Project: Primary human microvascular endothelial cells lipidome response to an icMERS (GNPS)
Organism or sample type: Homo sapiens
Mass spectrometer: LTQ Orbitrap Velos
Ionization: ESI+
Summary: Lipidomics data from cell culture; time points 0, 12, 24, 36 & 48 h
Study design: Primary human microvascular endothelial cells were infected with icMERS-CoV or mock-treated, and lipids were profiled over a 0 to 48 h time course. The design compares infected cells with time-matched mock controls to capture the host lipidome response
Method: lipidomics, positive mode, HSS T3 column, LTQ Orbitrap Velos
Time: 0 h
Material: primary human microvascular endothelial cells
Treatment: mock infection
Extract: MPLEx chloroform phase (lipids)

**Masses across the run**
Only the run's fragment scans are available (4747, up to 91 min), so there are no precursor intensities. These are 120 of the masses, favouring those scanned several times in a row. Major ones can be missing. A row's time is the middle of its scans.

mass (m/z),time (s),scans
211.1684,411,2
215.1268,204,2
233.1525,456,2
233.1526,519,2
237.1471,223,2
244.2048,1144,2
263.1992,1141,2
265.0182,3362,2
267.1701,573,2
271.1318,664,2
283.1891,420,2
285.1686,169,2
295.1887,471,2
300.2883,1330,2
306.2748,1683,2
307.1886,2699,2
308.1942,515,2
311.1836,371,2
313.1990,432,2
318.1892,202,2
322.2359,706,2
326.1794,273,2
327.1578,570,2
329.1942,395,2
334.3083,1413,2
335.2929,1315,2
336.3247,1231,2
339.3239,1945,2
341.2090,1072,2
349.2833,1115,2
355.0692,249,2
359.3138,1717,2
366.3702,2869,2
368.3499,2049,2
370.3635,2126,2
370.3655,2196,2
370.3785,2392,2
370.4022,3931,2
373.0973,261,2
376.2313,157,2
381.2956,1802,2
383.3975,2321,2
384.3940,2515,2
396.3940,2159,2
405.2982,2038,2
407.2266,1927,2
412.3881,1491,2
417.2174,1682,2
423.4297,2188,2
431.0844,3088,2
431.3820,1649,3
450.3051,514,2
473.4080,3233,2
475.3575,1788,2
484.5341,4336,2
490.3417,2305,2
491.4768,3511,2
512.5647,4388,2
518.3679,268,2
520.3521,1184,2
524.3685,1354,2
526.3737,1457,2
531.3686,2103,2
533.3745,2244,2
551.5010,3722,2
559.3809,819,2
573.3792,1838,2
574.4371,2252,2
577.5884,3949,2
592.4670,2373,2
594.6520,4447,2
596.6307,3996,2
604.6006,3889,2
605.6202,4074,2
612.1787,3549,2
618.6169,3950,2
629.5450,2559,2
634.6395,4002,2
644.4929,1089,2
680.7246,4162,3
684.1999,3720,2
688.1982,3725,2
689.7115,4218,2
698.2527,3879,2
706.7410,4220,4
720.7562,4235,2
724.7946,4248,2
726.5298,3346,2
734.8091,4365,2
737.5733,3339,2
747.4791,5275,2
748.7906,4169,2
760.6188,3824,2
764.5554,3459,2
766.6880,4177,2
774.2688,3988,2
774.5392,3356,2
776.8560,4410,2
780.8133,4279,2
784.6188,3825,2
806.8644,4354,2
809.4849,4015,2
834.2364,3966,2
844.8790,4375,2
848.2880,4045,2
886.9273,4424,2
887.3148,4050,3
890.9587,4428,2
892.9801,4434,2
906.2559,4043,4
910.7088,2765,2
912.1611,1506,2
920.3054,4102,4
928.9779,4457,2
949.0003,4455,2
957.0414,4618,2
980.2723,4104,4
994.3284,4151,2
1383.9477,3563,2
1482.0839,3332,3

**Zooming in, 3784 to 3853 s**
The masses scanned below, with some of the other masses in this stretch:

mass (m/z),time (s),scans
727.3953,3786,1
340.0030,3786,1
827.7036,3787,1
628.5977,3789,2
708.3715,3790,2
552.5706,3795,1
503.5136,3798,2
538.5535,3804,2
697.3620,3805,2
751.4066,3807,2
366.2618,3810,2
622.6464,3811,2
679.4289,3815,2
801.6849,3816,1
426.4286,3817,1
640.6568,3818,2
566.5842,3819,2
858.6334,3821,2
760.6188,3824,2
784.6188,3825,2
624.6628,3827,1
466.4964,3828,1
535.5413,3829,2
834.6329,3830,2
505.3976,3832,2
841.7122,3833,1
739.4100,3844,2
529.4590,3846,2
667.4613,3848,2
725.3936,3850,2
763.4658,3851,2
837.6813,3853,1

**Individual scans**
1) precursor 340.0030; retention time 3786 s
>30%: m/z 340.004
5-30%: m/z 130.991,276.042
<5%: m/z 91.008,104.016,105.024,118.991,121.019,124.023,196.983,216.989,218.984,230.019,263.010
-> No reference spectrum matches. Formula candidates: C12H10N3O5S2+ 0.17.

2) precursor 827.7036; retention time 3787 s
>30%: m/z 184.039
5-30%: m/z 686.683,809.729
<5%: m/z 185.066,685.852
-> Likely the lipid HexCer 42:2;O2 (C48H91NO8, [M+NH4]+). A better scan would help confirm this. Estimated probability 0.76.
Annotated peaks: 184.039: C11H6NO2+

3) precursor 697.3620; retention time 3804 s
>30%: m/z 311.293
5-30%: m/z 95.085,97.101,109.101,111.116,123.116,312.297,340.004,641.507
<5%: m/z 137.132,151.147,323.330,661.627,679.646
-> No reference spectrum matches. Formula candidates: C32H57O16+ 0.34. By mass alone: 123.116 C9H15+, 111.116 C8H15+, 109.101 C8H13+, 97.101 C7H13+, 95.085 C7H11+.

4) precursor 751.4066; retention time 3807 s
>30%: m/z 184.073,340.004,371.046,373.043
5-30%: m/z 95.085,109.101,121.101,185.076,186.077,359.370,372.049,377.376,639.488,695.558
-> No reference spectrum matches. No formula scored well. By mass alone: 121.101 C9H13+, 109.101 C8H13+, 95.085 C7H11+.

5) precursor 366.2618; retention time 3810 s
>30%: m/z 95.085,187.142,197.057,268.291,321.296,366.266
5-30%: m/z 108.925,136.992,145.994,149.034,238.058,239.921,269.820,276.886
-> Tentative composition C21H36NO4+. A better scan would help confirm this.

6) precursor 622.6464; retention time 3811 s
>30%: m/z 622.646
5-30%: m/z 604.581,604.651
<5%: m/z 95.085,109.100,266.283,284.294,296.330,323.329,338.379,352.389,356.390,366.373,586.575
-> Ion formula C41H84NO2+; adduct and structure open. A better scan would help confirm this.

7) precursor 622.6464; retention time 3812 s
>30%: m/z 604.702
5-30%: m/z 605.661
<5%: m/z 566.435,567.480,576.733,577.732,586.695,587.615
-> Tentative composition C41H84NO2+. A better scan would help confirm this.

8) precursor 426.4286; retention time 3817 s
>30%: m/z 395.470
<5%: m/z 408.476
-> Tentative composition C27H56NO2+. Much of the strong signal is not assigned to this ion.

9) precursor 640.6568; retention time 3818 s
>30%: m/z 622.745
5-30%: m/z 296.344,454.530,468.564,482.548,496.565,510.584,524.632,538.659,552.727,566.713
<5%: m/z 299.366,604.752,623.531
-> Reads as inorganic or metal-containing ion. Estimated probability 0.65.

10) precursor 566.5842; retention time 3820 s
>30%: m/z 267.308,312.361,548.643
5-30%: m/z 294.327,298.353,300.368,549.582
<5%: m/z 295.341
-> Tentative composition C37H76NO2+.

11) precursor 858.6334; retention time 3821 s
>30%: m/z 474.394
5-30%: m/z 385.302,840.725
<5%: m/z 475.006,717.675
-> Ion formula C51H89NO7P+; adduct and structure open. Estimated probability 0.96. Likely class: Glycerophospholipids. A better scan would help confirm this.
Annotated peaks: 474.394: C30H52NO3+

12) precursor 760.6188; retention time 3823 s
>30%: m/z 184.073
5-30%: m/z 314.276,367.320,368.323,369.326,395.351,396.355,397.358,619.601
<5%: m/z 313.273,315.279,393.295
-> Tentative composition C43H87NO7P+. Estimated probability 0.90.
Annotated peaks: 184.073: C5H15NO4P+; 313.273: C19H37O3+; 367.320: C23H43O3+; 395.351: C25H47O3+; 619.601: C41H79O3+

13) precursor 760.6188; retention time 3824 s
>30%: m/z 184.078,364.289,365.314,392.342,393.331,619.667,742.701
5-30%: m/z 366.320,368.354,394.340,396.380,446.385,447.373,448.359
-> Tentative composition C43H87NO7P+. A better scan would help confirm this.

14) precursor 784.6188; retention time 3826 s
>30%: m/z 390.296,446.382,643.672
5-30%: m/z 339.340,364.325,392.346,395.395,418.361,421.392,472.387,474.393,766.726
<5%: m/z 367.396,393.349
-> Tentative composition C45H87NO7P+. A better scan would help confirm this.

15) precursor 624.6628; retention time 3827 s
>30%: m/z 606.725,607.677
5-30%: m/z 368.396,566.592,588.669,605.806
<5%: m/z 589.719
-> Ion formula C41H86NO2+; adduct and structure open. A better scan would help confirm this.

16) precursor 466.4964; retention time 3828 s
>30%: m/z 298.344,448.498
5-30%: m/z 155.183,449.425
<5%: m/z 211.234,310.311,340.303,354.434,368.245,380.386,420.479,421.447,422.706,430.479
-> Tentative composition C31H64NO+.

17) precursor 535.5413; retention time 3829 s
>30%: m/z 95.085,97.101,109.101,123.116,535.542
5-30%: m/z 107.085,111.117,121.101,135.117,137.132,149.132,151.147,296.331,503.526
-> C36H71O2+; most likely C36H70O2 as [M+H]+. No structure assigned. Estimated probability 0.74.
Annotated peaks: 95.085: C7H11+; 97.101: C7H13+; 107.085: C8H11+; 109.101: C8H13+; 111.117: C8H15+; 121.101: C9H13+; 123.116: C9H15+; 135.117: C10H15+; 137.132: C10H17+; 149.132: C11H17+; 151.147: C11H19+; 535.542: precursor

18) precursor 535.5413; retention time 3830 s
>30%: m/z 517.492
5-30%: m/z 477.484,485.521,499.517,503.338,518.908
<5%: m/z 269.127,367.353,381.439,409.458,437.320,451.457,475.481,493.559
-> Tentative composition C36H71O2+. A better scan would help confirm this.

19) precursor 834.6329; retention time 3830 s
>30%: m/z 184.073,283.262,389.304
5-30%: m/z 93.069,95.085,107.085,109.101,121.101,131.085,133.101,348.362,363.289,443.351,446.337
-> Ion formula C49H89NO7P+; adduct and structure open. Estimated probability 0.98.
Annotated peaks: 93.069: C7H9+; 95.085: C7H11+; 107.085: C8H11+; 109.101: C8H13+; 121.101: C9H13+; 131.085: C10H11+; 133.101: C10H13+; 184.073: C5H15NO4P+; 283.262: C18H35O2+; 348.362: C24H46N+; 363.289: C23H39O3+; 389.304: C25H41O3+; 443.351: C29H47O3+; 446.337: C24H49NO4P+

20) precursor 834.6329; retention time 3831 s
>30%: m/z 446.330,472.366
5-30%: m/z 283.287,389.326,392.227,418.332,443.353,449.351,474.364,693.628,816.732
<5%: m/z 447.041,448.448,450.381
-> Tentative composition C49H89NO7P+. Estimated probability 0.58.
Annotated peaks: 418.332: C26H44NO3+; 448.448: C30H58NO+; 693.628: C44H86O3P+

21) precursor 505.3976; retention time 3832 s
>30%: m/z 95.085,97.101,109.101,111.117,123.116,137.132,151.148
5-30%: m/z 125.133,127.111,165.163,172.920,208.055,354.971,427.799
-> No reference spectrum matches. No formula scored well. By mass alone: 165.163 C12H21+, 151.148 C11H19+, 137.132 C10H17+, 125.133 C9H17+, 123.116 C9H15+, 111.117 C8H15+, 109.101 C8H13+, 97.101 C7H13+, 95.085 C7H11+.

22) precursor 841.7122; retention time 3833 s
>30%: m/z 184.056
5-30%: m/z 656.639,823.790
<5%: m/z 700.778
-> Tentative composition C49H98N2O6P+. A better scan would help confirm this. Much of the strong signal is not assigned to this ion.

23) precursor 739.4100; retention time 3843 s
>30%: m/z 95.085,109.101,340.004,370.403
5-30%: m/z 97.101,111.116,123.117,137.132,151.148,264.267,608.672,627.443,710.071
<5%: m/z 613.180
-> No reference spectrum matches. No formula scored well. By mass alone: 151.148 C11H19+, 137.132 C10H17+, 123.117 C9H15+, 111.116 C8H15+, 109.101 C8H13+, 97.101 C7H13+, 95.085 C7H11+.

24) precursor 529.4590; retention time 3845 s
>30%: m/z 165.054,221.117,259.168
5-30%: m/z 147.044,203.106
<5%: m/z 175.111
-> [M+H]+ of C35H60O3; a weak lead is CCCCCCCCCCCCCCCCCCOC(=O)C=Cc1cc(C(C)(C)C)c(O)c(C(C)(C)C)c1 or something close to it. Estimated probability 0.70. Likely class: Fatty Acyls.
Annotated peaks: 147.044: C9H7O2+; 165.054: C9H9O3+; 175.111: C12H15O+; 203.106: C13H15O2+; 221.117: C13H17O3+; 259.168: C17H23O2+

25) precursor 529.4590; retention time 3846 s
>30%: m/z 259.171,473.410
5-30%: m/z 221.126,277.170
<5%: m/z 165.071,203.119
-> Ion formula C35H61O3+; adduct and structure open. A better scan would help confirm this.

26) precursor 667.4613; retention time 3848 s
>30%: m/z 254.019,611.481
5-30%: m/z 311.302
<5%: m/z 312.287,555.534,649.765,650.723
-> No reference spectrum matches. Formula candidates: C33H68N2O9P+ 0.18.

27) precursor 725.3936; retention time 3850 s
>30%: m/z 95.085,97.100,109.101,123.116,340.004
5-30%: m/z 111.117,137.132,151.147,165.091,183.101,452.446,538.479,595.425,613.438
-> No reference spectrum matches. No formula scored well. By mass alone: 165.091 C10H13O2+, 151.147 C11H19+, 137.132 C10H17+, 123.116 C9H15+, 111.117 C8H15+, 109.101 C8H13+, 97.100 C7H13+, 95.085 C7H11+.

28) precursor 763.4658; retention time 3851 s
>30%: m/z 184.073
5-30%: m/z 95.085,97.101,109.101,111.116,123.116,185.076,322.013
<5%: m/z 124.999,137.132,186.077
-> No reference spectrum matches. No formula scored well. By mass alone: 123.116 C9H15+, 111.116 C8H15+, 109.101 C8H13+, 97.101 C7H13+, 95.085 C7H11+.

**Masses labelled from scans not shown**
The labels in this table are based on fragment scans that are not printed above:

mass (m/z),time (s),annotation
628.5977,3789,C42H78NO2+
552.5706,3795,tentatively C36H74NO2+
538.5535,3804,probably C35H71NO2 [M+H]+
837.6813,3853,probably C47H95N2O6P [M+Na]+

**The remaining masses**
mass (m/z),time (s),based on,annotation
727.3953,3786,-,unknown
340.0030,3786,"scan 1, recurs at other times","unknown (perhaps background, or a peak's tail)"
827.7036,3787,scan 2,"likely HexCer 42:2;O2, C48H91NO8 [M+NH4]+"
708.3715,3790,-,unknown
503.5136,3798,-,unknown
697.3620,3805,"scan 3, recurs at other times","unknown (perhaps background, or a peak's tail)"
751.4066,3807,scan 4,unknown
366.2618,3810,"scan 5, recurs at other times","tentatively C21H36NO4+ (perhaps background, or a peak's tail)"
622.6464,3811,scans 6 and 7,probably C41H84NO2+
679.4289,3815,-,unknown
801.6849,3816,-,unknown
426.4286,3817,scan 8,tentatively C27H56NO2+ (the spectrum may be mixed)
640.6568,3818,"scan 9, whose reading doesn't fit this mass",unknown
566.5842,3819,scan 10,tentatively C37H76NO2+
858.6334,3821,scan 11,probably C51H89NO7P+
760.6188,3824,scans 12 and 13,tentatively C43H87NO7P+
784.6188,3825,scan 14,tentatively C45H87NO7P+
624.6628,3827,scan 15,probably C41H86NO2+
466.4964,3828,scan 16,tentatively C31H64NO+
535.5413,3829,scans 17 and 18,probably C36H70O2 [M+H]+
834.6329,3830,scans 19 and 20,C49H89NO7P+
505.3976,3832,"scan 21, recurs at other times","unknown (perhaps background, or a peak's tail)"
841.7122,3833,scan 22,tentatively C49H98N2O6P+ (the spectrum may be mixed)
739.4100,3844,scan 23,unknown
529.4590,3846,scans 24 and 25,"tentatively CCCCCCCCCCCCCCCCCCOC(=O)C=Cc1cc(C(C)(C)C)c(O)c(C(C)(C)C)c1 or an isomer, C35H60O3 [M+H]+, usually a lab contaminant"
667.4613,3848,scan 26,unknown
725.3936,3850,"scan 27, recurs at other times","unknown (perhaps background, or a peak's tail)"
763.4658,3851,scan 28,unknown